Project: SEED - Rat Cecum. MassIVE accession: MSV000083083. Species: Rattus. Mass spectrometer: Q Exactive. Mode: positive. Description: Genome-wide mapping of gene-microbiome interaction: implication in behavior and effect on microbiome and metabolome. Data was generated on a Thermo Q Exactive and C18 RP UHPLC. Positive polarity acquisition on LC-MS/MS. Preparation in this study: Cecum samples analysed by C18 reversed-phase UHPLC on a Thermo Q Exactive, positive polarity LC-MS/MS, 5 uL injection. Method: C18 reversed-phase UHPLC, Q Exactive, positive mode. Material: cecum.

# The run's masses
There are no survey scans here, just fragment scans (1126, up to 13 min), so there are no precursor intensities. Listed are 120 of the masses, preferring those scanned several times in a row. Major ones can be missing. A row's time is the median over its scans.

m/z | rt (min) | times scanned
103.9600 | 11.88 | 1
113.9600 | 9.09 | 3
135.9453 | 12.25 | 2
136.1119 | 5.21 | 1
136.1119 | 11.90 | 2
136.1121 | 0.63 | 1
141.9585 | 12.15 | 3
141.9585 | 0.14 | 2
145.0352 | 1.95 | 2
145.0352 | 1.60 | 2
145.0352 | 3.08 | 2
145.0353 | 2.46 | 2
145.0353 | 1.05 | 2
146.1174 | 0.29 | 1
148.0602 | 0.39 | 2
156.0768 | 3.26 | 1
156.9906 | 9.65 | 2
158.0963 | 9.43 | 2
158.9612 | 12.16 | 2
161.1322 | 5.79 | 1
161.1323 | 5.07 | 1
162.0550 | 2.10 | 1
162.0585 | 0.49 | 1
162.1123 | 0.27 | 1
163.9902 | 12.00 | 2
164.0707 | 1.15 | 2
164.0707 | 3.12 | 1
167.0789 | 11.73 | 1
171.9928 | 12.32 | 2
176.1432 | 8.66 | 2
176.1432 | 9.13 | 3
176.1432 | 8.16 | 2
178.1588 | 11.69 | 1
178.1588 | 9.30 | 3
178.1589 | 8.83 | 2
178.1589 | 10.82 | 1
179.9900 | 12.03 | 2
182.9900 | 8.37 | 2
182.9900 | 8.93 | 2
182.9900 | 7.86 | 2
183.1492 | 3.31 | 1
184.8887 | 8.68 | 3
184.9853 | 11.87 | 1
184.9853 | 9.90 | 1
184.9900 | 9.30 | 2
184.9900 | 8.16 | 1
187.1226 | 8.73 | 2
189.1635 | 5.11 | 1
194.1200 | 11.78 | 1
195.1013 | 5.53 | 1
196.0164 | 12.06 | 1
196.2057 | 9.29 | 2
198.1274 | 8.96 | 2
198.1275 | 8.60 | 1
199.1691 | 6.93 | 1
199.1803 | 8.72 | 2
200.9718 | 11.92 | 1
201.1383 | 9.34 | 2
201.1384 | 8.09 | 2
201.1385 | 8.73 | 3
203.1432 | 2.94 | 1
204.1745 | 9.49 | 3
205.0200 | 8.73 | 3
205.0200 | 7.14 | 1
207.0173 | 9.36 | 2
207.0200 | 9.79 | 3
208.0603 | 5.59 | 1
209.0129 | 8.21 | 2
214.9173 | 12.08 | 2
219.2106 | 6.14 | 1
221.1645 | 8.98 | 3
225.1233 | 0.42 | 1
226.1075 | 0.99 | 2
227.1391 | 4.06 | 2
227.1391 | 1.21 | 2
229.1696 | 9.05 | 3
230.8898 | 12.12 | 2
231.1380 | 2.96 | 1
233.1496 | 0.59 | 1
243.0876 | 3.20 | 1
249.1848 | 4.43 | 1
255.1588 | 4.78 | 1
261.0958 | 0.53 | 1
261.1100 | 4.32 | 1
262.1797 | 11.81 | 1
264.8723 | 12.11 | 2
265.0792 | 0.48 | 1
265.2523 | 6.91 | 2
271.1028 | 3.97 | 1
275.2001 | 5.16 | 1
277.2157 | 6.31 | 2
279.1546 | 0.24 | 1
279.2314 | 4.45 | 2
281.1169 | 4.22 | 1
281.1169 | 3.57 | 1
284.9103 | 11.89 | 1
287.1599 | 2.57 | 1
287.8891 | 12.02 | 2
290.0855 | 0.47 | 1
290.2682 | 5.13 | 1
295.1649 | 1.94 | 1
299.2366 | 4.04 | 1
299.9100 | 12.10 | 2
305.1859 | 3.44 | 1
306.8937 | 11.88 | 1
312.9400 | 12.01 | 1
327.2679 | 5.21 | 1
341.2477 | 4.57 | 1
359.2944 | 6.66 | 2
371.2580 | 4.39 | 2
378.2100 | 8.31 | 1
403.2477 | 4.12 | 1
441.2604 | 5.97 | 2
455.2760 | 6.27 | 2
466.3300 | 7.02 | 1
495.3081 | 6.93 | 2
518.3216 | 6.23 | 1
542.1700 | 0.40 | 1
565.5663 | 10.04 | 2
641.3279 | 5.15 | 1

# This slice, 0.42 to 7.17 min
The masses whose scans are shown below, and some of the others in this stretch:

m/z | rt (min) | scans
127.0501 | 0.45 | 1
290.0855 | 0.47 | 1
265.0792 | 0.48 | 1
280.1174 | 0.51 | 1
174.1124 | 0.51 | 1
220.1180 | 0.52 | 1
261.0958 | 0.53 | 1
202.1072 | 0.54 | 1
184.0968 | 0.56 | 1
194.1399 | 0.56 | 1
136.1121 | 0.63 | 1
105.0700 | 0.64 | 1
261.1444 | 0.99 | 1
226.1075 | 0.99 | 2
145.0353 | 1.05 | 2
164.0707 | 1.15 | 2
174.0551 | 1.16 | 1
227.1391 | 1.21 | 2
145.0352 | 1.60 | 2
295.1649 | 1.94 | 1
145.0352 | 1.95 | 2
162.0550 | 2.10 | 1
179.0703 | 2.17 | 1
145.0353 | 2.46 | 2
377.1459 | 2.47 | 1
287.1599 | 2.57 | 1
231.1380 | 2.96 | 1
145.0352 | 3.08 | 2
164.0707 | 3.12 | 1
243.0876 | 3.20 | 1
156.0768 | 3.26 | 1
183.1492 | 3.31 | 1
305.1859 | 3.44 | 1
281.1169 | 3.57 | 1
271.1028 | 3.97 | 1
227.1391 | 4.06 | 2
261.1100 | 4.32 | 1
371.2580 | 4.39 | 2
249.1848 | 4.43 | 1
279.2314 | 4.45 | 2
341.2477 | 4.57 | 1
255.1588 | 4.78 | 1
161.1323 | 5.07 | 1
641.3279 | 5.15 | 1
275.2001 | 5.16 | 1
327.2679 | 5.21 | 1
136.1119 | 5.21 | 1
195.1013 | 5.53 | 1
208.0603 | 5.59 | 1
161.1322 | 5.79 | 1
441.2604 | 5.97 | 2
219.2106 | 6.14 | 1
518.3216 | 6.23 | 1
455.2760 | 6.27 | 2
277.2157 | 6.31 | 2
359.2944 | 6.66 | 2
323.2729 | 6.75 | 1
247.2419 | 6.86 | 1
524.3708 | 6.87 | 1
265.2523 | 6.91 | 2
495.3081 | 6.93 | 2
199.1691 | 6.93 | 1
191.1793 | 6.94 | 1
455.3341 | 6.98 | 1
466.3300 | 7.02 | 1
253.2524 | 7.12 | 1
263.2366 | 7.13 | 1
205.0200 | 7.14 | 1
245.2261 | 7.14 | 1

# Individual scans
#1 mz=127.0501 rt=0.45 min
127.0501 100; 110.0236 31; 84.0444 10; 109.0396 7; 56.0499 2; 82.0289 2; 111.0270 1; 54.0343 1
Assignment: [M+H]+ of Thymine (C5H6N2O2); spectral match. Cc1cnc(O)nc1O. Class: Organoheterocyclic compounds > Diazines.
Peaks: m/z 127.0501 precursor | m/z 110.0236 C5H4NO2+ (loss of NH3) | m/z 109.0396 C5H5N2O+ (loss of H2O) | m/z 84.0444 C4H6NO+ (loss of HNCO) | m/z 82.0289 C4H4NO+ (loss of CH3NO) | m/z 56.0499 C3H6N+ (loss of C2HNO2) | m/z 54.0343 C3H4N+ (loss of C2H3NO2)

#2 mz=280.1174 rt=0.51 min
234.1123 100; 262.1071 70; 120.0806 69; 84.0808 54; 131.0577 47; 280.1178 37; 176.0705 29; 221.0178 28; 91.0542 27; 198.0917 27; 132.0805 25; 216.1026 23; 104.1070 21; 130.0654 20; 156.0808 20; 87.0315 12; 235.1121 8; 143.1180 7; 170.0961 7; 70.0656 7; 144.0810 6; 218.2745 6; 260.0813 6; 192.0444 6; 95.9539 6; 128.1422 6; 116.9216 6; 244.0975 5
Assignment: Composition C14H18NO5+; not identified further.
Peaks: m/z 280.1178 precursor | m/z 262.1071 C14H16NO4+ (loss of H2O) | m/z 244.0975 C14H14NO3+ (loss of 2 H2O) | m/z 234.1123 C13H16NO3+ (loss of CH2O2) | m/z 216.1026 C13H14NO2+ (loss of CH2O2 + H2O) | m/z 198.0917 C13H12NO+ | m/z 176.0705 C10H10NO2+ | m/z 170.0961 C12H12N+ | m/z 156.0808 C11H10N+ | m/z 144.0810 C10H10N+ | m/z 132.0805 C9H10N+ | m/z 130.0654 C9H8N+ | m/z 120.0806 C8H10N+ | m/z 91.0542 C7H7+ | m/z 84.0808 C5H10N+ | m/z 70.0656 C4H8N+

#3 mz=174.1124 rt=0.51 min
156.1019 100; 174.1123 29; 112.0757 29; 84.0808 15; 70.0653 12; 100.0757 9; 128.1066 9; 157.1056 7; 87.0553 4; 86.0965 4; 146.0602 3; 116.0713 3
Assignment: Likely formula C8H15NO3 ([M+H]+, ion C8H16NO3+).
Peaks: m/z 174.1123 precursor | m/z 156.1019 C8H14NO2+ (loss of H2O) | m/z 128.1066 C7H14NO+ (loss of CH2O2) | m/z 112.0757 C6H10NO+ (loss of C2H6O2) | m/z 100.0757 C5H10NO+ (loss of C3H6O2) | m/z 84.0808 C5H10N+ (loss of C3H6O3) | m/z 70.0653 C4H8N+

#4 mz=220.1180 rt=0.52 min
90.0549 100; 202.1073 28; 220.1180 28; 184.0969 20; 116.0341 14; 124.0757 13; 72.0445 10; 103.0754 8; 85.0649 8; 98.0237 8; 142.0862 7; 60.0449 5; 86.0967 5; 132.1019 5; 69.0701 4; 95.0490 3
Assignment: C9H17NO5, seen as [M+H]+. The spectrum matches pantothenic acid, CC(C)(CO)C(O)C(=O)NCCC(=O)O (MSI level 2). (Organic oxygen compounds > Organooxygen compounds).
Peaks: m/z 220.1180 precursor | m/z 202.1073 C9H16NO4+ (loss of H2O) | m/z 184.0969 C9H14NO3+ (loss of 2 H2O) | m/z 142.0862 C7H12NO2+ (loss of C2H6O3) | m/z 124.0757 C7H10NO+ | m/z 116.0341 C4H6NO3+ (piece *C(=O)NCCC(=O)O) | m/z 103.0754 C5H11O2+ (piece *C(O)C(C)(C)CO) | m/z 98.0237 C4H4NO2+ | m/z 95.0490 C6H7O+ | m/z 90.0549 C3H8NO2+ | m/z 86.0967 C5H12N+ | m/z 85.0649 C5H9O+ | m/z 72.0445 C3H6NO+ | m/z 69.0701 C5H9+

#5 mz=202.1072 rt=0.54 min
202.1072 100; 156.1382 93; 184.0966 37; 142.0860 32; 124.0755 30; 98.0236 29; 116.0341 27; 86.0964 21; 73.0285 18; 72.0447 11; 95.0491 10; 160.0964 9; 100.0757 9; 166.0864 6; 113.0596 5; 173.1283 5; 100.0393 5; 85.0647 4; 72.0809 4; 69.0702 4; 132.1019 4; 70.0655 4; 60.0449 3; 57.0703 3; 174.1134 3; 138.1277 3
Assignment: Comes out with scan 4, and together they fit one molecule, C9H17NO5, as [M+H]+ there and [M+H-H2O]+ here. [M+H-H2O]+ of C9H17NO5, probably pantothenic acid, CC(C)(CO)C(O)C(=O)NCCC(=O)O. Likely class: Organooxygen compounds.
Chance of each structure for C9H17NO5 [M+H-H2O]+: pantothenic acid, CC(C)(CO)C(O)C(=O)NCCC(=O)O (0.84) | not listed (0.16)
Peaks: m/z 202.1072 precursor | m/z 184.0966 C9H14NO3+ (loss of H2O) | m/z 166.0864 C9H12NO2+ (loss of 2 H2O) | m/z 160.0964 C7H14NO3+ (loss of C2H2O) | m/z 142.0860 C7H12NO2+ (loss of C2H4O2) | m/z 132.1019 C6H14NO2+ (loss of C3H2O2) | m/z 124.0755 C7H10NO+ (loss of C2H6O3) | m/z 116.0341 C4H6NO3+ (piece *C(=O)NCCC(=O)O) | m/z 113.0596 C6H9O2+ (loss of C3H7NO2) | m/z 100.0757 C5H10NO+ | m/z 100.0393 C4H6NO2+ | m/z 98.0236 C4H4NO2+ | m/z 95.0491 C6H7O+ | m/z 86.0964 C5H12N+ | m/z 85.0647 C5H9O+ | m/z 73.0285 C3H5O2+ | m/z 72.0809 C4H10N+ | m/z 72.0447 C3H6NO+ | m/z 69.0702 C5H9+

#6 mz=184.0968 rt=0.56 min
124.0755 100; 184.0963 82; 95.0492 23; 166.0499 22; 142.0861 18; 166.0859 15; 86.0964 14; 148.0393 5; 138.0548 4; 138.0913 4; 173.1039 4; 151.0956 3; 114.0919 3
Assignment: Comes out with scan 4, and together they fit one molecule, C9H17NO5, as [M+H]+ there and [M+H-2H2O]+ here. The ion is then C9H14NO3+.
Peaks: m/z 184.0963 precursor | m/z 166.0859 C9H12NO2+ (loss of H2O) | m/z 142.0861 C7H12NO2+ (loss of C2H2O) | m/z 138.0913 C8H12NO+ (loss of CH2O2) | m/z 138.0548 C7H8NO2+ (loss of C2H6O) | m/z 124.0755 C7H10NO+ (loss of C2H4O2) | m/z 95.0492 C6H7O+ (loss of C3H7NO2) | m/z 86.0964 C5H12N+ (loss of C4H2O3)

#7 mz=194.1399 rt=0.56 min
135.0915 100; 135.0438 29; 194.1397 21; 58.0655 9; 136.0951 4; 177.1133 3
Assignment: Likely formula C9H15N5 ([M+H]+, ion C9H16N5+).
Peaks: m/z 194.1397 precursor | m/z 135.0915 C8H11N2+ (loss of CH5N3) | m/z 58.0655 C3H8N+

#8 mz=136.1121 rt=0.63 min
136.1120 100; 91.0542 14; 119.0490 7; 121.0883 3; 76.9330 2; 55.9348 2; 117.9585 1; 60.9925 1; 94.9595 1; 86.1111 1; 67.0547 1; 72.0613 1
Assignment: Composition C9H14N+; not identified further.
Peaks: m/z 136.1120 precursor | m/z 121.0883 C8H11N+• | m/z 91.0542 C7H7+ (loss of C2H7N) | m/z 67.0547 C5H7+ (loss of C4H7N)

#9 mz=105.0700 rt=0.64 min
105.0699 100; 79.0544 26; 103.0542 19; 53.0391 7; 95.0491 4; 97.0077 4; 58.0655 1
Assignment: Composition C8H9+; not identified further.
Peaks: m/z 105.0699 precursor | m/z 79.0544 C6H7+ (loss of C2H2) | m/z 53.0391 C4H5+ (loss of C4H4)

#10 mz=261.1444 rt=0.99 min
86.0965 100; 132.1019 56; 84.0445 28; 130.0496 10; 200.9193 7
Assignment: Likely formula C11H20N2O5 ([M+H]+, ion C11H21N2O5+). Likely class: Carboxylic acids and derivatives.
Chance of each structure for C11H20N2O5 [M+H]+: gamma-Glutamylleucine, CC(C)CC(NC(=O)CCC(N)C(=O)O)C(=O)O (0.19) | gamma-Glu-Ile, CCC(C)C(NC(=O)CCC(N)C(=O)O)C(=O)O (0.11) | Glu-Leu, CC(C)CC(NC(=O)C(N)CCC(=O)O)C(=O)O (0.09) | not listed (0.61)
Peaks: m/z 132.1019 C6H14NO2+ | m/z 130.0496 C5H8NO3+ | m/z 86.0965 C5H12N+ | m/z 84.0445 C4H6NO+

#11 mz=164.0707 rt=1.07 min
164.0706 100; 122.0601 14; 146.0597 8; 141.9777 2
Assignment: Likely formula C9H9NO2 ([M+H]+, ion C9H10NO2+).
Peaks: m/z 164.0706 precursor | m/z 146.0597 C9H8NO+ (loss of H2O) | m/z 122.0601 C7H8NO+ (loss of C2H2O)

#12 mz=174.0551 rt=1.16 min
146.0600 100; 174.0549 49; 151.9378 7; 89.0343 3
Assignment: Likely formula C10H7NO2 ([M+H]+, ion C10H8NO2+).
Chance of each structure for C10H7NO2 [M+H]+: 2-quinolinecarboxylic acid, O=C(O)c1ccc2ccccc2n1 (0.11) | 6H-1-benzazepine-7,8-dione, O=C1C=C2N=CC=CC=C2CC1=O (0.03) | isoquinolin-3-yl formate, O=COc1cc2ccccc2cn1 (0.03) | not listed (0.83)
Peaks: m/z 174.0549 precursor | m/z 146.0600 C9H8NO+ (loss of CO)

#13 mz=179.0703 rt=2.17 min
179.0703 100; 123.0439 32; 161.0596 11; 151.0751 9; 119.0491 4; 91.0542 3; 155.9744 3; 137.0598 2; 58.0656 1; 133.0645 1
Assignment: Likely formula C10H10O3 ([M+H]+, ion C10H11O3+).
Chance of each structure for C10H10O3 [M+H]+: 5,6-dihydroxy-2-methyl-2,3-dihydroinden-1-one, CC1Cc2cc(O)c(O)cc2C1=O (0.18) | 3-(3,4-dihydroxyphenyl)-2-methylprop-2-enal, CC(C=O)=Cc1ccc(O)c(O)c1 (0.04) | 6,7-dihydroxy-3,4-dihydro-2H-naphthalen-1-one, O=C1CCCc2cc(O)c(O)cc21 (0.03) | not listed (0.75)
Peaks: m/z 179.0703 precursor | m/z 161.0596 C10H9O2+ (loss of H2O) | m/z 151.0751 C9H11O2+ (loss of CO) | m/z 137.0598 C8H9O2+ (loss of C2H2O) | m/z 133.0645 C9H9O+ (loss of CH2O2) | m/z 123.0439 C7H7O2+ (loss of C3H4O) | m/z 119.0491 C8H7O+ (loss of C2H4O2) | m/z 91.0542 C7H7+ (loss of C3H4O3)

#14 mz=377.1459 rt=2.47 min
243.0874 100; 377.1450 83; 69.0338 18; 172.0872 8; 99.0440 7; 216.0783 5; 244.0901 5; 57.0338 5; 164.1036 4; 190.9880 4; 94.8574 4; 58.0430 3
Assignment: [M+H]+ of Riboflavin (C17H20N4O6); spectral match. O=c1nc2n(CC(O)C(O)C(O)CO)c3cc(C)c(C)cc3nc-2c(=O)[nH]1. Belongs to Pteridines and derivatives.
Peaks: m/z 377.1450 precursor | m/z 243.0874 C12H11N4O2+ (piece *n1c2nc(=O)[nH]c(=O)c-2nc2cc(C)c(C)cc21) | m/z 172.0872 C10H10N3+ | m/z 99.0440 C5H7O2+ | m/z 69.0338 C4H5O+ | m/z 57.0338 C3H5O+

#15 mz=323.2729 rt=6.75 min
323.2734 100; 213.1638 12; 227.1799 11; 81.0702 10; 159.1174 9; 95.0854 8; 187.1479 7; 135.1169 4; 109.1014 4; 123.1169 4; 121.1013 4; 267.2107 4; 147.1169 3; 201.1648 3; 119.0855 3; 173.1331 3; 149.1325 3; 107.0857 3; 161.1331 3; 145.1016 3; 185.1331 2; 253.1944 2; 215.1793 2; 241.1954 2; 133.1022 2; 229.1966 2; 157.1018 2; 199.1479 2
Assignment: Composition C24H35+; not identified further.
Peaks: m/z 323.2734 precursor | m/z 267.2107 C20H27+ (loss of C4H8) | m/z 253.1944 C19H25+ (loss of C5H10) | m/z 241.1954 C18H25+ (loss of C6H10) | m/z 227.1799 C17H23+ (loss of C7H12) | m/z 215.1793 C16H23+ | m/z 213.1638 C16H21+ | m/z 199.1479 C15H19+ | m/z 187.1479 C14H19+ | m/z 185.1331 C14H17+ | m/z 173.1331 C13H17+ | m/z 161.1331 C12H17+ | m/z 159.1174 C12H15+ | m/z 157.1018 C12H13+ | m/z 149.1325 C11H17+ | m/z 147.1169 C11H15+ | m/z 145.1016 C11H13+ | m/z 135.1169 C10H15+ | m/z 123.1169 C9H15+ | m/z 121.1013 C9H13+ | m/z 119.0855 C9H11+ | m/z 109.1014 C8H13+ | m/z 107.0857 C8H11+ | m/z 95.0854 C7H11+ | m/z 81.0702 C6H9+

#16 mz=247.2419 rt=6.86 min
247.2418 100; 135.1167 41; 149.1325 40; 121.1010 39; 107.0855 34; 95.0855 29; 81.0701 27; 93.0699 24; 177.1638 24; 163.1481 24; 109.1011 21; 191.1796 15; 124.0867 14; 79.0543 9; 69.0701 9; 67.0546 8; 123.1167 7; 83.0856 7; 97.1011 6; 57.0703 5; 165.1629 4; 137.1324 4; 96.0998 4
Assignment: Composition C18H31+; not identified further.
Peaks: m/z 247.2418 precursor | m/z 191.1796 C14H23+ (loss of C4H8) | m/z 177.1638 C13H21+ (loss of C5H10) | m/z 165.1629 C12H21+ (loss of C6H10) | m/z 163.1481 C12H19+ (loss of C6H12) | m/z 149.1325 C11H17+ (loss of C7H14) | m/z 137.1324 C10H17+ | m/z 135.1167 C10H15+ | m/z 123.1167 C9H15+ | m/z 121.1010 C9H13+ | m/z 109.1011 C8H13+ | m/z 107.0855 C8H11+ | m/z 97.1011 C7H13+ | m/z 95.0855 C7H11+ | m/z 93.0699 C7H9+ | m/z 83.0856 C6H11+ | m/z 81.0701 C6H9+ | m/z 79.0543 C6H7+ | m/z 69.0701 C5H9+ | m/z 67.0546 C5H7+ | m/z 57.0703 C4H9+

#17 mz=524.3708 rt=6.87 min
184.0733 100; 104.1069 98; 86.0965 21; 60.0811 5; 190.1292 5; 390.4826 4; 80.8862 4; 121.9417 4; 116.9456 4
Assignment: Level 3: LPC 18:0 | C26H54NO7P | [M+H]+. Branching and the place of the chain on the backbone are not determined.
Peaks: m/z 184.0733 C5H15NO4P+ | m/z 104.1069 C5H14NO+ | m/z 86.0965 C5H12N+ | m/z 60.0811 C3H10N+

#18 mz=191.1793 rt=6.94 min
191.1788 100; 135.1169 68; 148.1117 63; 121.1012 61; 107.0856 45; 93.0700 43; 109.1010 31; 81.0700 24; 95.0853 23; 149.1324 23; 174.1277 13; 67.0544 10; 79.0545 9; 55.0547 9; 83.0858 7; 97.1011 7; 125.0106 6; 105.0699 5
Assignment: Composition C14H23+; not identified further.
Peaks: m/z 191.1788 precursor | m/z 149.1324 C11H17+ (loss of C3H6) | m/z 135.1169 C10H15+ (loss of C4H8) | m/z 121.1012 C9H13+ (loss of C5H10) | m/z 109.1010 C8H13+ (loss of C6H10) | m/z 107.0856 C8H11+ (loss of C6H12) | m/z 105.0699 C8H9+ (loss of C6H14) | m/z 97.1011 C7H13+ (loss of C7H10) | m/z 95.0853 C7H11+ (loss of C7H12) | m/z 93.0700 C7H9+ (loss of C7H14) | m/z 83.0858 C6H11+ | m/z 81.0700 C6H9+ | m/z 79.0545 C6H7+ | m/z 67.0544 C5H7+ | m/z 55.0547 C4H7+

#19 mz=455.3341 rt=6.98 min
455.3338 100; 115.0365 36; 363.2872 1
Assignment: Composition C24H48NaO6+; not identified further.
Peaks: m/z 455.3338 precursor | m/z 115.0365 C3H8NaO3+

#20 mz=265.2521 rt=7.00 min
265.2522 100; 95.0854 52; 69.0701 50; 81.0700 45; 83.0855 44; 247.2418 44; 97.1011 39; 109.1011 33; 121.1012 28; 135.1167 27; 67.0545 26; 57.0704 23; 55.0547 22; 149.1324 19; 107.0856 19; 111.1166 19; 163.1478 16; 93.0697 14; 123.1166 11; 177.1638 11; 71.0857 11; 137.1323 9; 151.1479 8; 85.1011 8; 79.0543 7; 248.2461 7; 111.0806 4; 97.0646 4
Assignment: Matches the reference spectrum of FA 18:1: C18H34O2, ion [M+H-H2O]+. Belongs to fatty acid.
Peaks: m/z 265.2522 precursor | m/z 247.2418 C18H31+ (loss of H2O) | m/z 177.1638 C13H21+ (loss of C5H12O) | m/z 163.1478 C12H19+ | m/z 151.1479 C11H19+ | m/z 149.1324 C11H17+ | m/z 137.1323 C10H17+ | m/z 135.1167 C10H15+ | m/z 123.1166 C9H15+ | m/z 121.1012 C9H13+ | m/z 111.1166 C8H15+ | m/z 111.0806 C7H11O+ | m/z 109.1011 C8H13+ | m/z 107.0856 C8H11+ | m/z 97.1011 C7H13+ | m/z 97.0646 C6H9O+ | m/z 95.0854 C7H11+ | m/z 93.0697 C7H9+ | m/z 85.1011 C6H13+ | m/z 83.0855 C6H11+ | m/z 81.0700 C6H9+ | m/z 79.0543 C6H7+ | m/z 71.0857 C5H11+ | m/z 69.0701 C5H9+ | m/z 67.0545 C5H7+ | m/z 57.0704 C4H9+ | m/z 55.0547 C4H7+

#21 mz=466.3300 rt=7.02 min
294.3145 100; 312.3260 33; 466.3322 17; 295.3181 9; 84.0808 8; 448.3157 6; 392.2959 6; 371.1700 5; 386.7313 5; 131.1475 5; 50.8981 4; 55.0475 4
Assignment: Likely formula C23H48NO6P ([M+H]+, ion C23H49NO6P+). Likely class: Glycerophospholipids.
Chance of each structure for C23H48NO6P [M+H]+: CCCCCCCCC=CCCCCCCCCNCCOP(=O)(O)OCC(O)CO (in silico) (0.09) | not listed (0.91)
Peaks: m/z 466.3322 precursor | m/z 312.3260 C20H42NO+ | m/z 294.3145 C20H40N+ | m/z 84.0808 C5H10N+

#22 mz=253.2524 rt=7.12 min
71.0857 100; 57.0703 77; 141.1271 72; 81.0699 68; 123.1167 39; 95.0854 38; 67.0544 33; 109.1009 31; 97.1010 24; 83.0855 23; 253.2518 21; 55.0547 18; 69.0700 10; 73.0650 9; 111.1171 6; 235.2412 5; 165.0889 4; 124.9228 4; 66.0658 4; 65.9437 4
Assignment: Composition C17H33O+; not identified further. Likely class: Fatty Acyls.
Peaks: m/z 253.2518 precursor | m/z 235.2412 C17H31+ (loss of H2O) | m/z 141.1271 C9H17O+ | m/z 123.1167 C9H15+ | m/z 111.1171 C8H15+ | m/z 109.1009 C8H13+ | m/z 97.1010 C7H13+ | m/z 95.0854 C7H11+ | m/z 83.0855 C6H11+ | m/z 81.0699 C6H9+ | m/z 73.0650 C4H9O+ | m/z 71.0857 C5H11+ | m/z 69.0700 C5H9+ | m/z 67.0544 C5H7+ | m/z 57.0703 C4H9+ | m/z 55.0547 C4H7+

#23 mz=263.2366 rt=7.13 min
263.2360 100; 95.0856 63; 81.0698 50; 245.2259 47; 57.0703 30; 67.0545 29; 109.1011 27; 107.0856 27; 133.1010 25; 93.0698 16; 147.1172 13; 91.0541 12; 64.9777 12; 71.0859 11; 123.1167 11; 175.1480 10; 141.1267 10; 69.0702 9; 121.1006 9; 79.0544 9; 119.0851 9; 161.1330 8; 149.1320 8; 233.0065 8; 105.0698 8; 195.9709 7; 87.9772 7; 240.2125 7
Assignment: Composition C18H31O+; not identified further.
Peaks: m/z 263.2360 precursor | m/z 245.2259 C18H29+ (loss of H2O) | m/z 175.1480 C13H19+ (loss of C5H12O) | m/z 161.1330 C12H17+ | m/z 149.1320 C11H17+ | m/z 147.1172 C11H15+ | m/z 141.1267 C9H17O+ | m/z 133.1010 C10H13+ | m/z 123.1167 C9H15+ | m/z 121.1006 C9H13+ | m/z 119.0851 C9H11+ | m/z 109.1011 C8H13+ | m/z 107.0856 C8H11+ | m/z 105.0698 C8H9+ | m/z 95.0856 C7H11+ | m/z 93.0698 C7H9+ | m/z 91.0541 C7H7+ | m/z 81.0698 C6H9+ | m/z 79.0544 C6H7+ | m/z 71.0859 C5H11+ | m/z 69.0702 C5H9+ | m/z 67.0545 C5H7+ | m/z 57.0703 C4H9+

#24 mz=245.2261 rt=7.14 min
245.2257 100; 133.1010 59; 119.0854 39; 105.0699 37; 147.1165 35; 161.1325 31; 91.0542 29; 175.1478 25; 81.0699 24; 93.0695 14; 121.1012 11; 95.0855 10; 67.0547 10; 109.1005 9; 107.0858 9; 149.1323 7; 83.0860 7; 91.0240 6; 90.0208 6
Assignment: Composition C18H29+; not identified further.
Peaks: m/z 245.2257 precursor | m/z 175.1478 C13H19+ (loss of C5H10) | m/z 161.1325 C12H17+ (loss of C6H12) | m/z 149.1323 C11H17+ (loss of C7H12) | m/z 147.1165 C11H15+ (loss of C7H14) | m/z 133.1010 C10H13+ | m/z 121.1012 C9H13+ | m/z 119.0854 C9H11+ | m/z 109.1005 C8H13+ | m/z 107.0858 C8H11+ | m/z 105.0699 C8H9+ | m/z 95.0855 C7H11+ | m/z 93.0695 C7H9+ | m/z 91.0542 C7H7+ | m/z 83.0860 C6H11+ | m/z 81.0699 C6H9+ | m/z 67.0547 C5H7+

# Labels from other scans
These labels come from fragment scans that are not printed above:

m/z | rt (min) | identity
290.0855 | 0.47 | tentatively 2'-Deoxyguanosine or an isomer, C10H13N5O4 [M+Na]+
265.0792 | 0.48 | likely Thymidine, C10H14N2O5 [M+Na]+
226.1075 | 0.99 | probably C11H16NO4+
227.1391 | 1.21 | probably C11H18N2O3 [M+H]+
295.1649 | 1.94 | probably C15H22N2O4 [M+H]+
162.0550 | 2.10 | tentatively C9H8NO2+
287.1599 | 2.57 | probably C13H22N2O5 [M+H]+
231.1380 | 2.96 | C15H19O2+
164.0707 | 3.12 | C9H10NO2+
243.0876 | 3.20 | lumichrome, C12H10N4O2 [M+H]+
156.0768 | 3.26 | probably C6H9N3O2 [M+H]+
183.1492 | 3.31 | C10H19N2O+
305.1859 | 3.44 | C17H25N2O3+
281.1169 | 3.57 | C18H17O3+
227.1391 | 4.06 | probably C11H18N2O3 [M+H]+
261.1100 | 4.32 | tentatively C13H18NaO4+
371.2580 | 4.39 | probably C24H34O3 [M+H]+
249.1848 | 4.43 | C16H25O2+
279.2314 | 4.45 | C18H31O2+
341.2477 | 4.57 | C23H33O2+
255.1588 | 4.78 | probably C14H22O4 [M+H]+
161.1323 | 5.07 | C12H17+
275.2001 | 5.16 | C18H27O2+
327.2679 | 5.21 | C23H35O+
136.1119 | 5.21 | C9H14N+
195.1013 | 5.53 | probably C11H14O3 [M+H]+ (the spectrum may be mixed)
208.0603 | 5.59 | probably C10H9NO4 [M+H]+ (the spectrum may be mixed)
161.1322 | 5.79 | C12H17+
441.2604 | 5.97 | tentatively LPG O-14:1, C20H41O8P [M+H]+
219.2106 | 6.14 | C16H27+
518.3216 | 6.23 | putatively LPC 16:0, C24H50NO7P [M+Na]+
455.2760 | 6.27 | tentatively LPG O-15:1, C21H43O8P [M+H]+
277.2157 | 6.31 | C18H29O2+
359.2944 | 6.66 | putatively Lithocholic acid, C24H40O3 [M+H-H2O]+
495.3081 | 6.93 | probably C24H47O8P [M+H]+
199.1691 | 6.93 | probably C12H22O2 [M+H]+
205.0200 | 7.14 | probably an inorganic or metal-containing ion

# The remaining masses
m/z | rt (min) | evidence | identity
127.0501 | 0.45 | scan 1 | putatively Thymine, C5H6N2O2 [M+H]+
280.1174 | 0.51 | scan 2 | C14H18NO5+
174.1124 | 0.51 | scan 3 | probably C8H15NO3 [M+H]+
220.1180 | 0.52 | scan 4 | putatively pantothenic acid, C9H17NO5 [M+H]+
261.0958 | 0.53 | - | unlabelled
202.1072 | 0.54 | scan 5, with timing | probably [M+H-H2O]+ of the molecule that gives 220.1180 (putatively pantothenic acid)
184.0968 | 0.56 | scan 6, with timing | probably [M+H-2H2O]+ of the molecule that gives 220.1180 (putatively pantothenic acid)
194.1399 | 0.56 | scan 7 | probably C9H15N5 [M+H]+
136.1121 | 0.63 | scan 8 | C9H14N+
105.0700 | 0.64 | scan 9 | C8H9+
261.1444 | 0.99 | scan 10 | probably C11H20N2O5 [M+H]+
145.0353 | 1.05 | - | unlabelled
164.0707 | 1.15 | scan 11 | probably C9H9NO2 [M+H]+
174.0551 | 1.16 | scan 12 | probably C10H7NO2 [M+H]+
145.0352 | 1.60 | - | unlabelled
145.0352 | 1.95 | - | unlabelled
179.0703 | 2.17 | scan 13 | probably C10H10O3 [M+H]+
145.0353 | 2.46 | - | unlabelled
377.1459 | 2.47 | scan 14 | putatively Riboflavin, C17H20N4O6 [M+H]+
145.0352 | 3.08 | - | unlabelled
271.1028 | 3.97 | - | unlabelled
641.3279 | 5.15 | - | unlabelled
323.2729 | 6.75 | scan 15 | C24H35+
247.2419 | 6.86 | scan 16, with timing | probably [M+H-2H2O]+ of the molecule that gives 265.2523 (putatively FA 18:1)
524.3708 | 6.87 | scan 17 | LPC 18:0, C26H54NO7P [M+H]+
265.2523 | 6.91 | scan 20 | putatively FA 18:1, C18H34O2 [M+H-H2O]+
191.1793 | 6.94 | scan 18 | C14H23+
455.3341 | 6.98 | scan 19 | C24H48NaO6+
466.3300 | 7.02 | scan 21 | probably C23H48NO6P [M+H]+
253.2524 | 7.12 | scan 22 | C17H33O+
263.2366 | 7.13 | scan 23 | C18H31O+
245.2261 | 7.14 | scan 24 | C18H29+

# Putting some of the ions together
- At 0.52 min, 3 masses probably come from one molecule, putatively pantothenic acid (C9H17NO5): 220.1180 [M+H]+, 202.1072 [M+H-H2O]+ and 184.0968 [M+H-2H2O]+.
- At 6.91 min, 2 masses probably come from one molecule, putatively FA 18:1 (C18H34O2): 265.2523 [M+H-H2O]+ and 247.2419 [M+H-2H2O]+.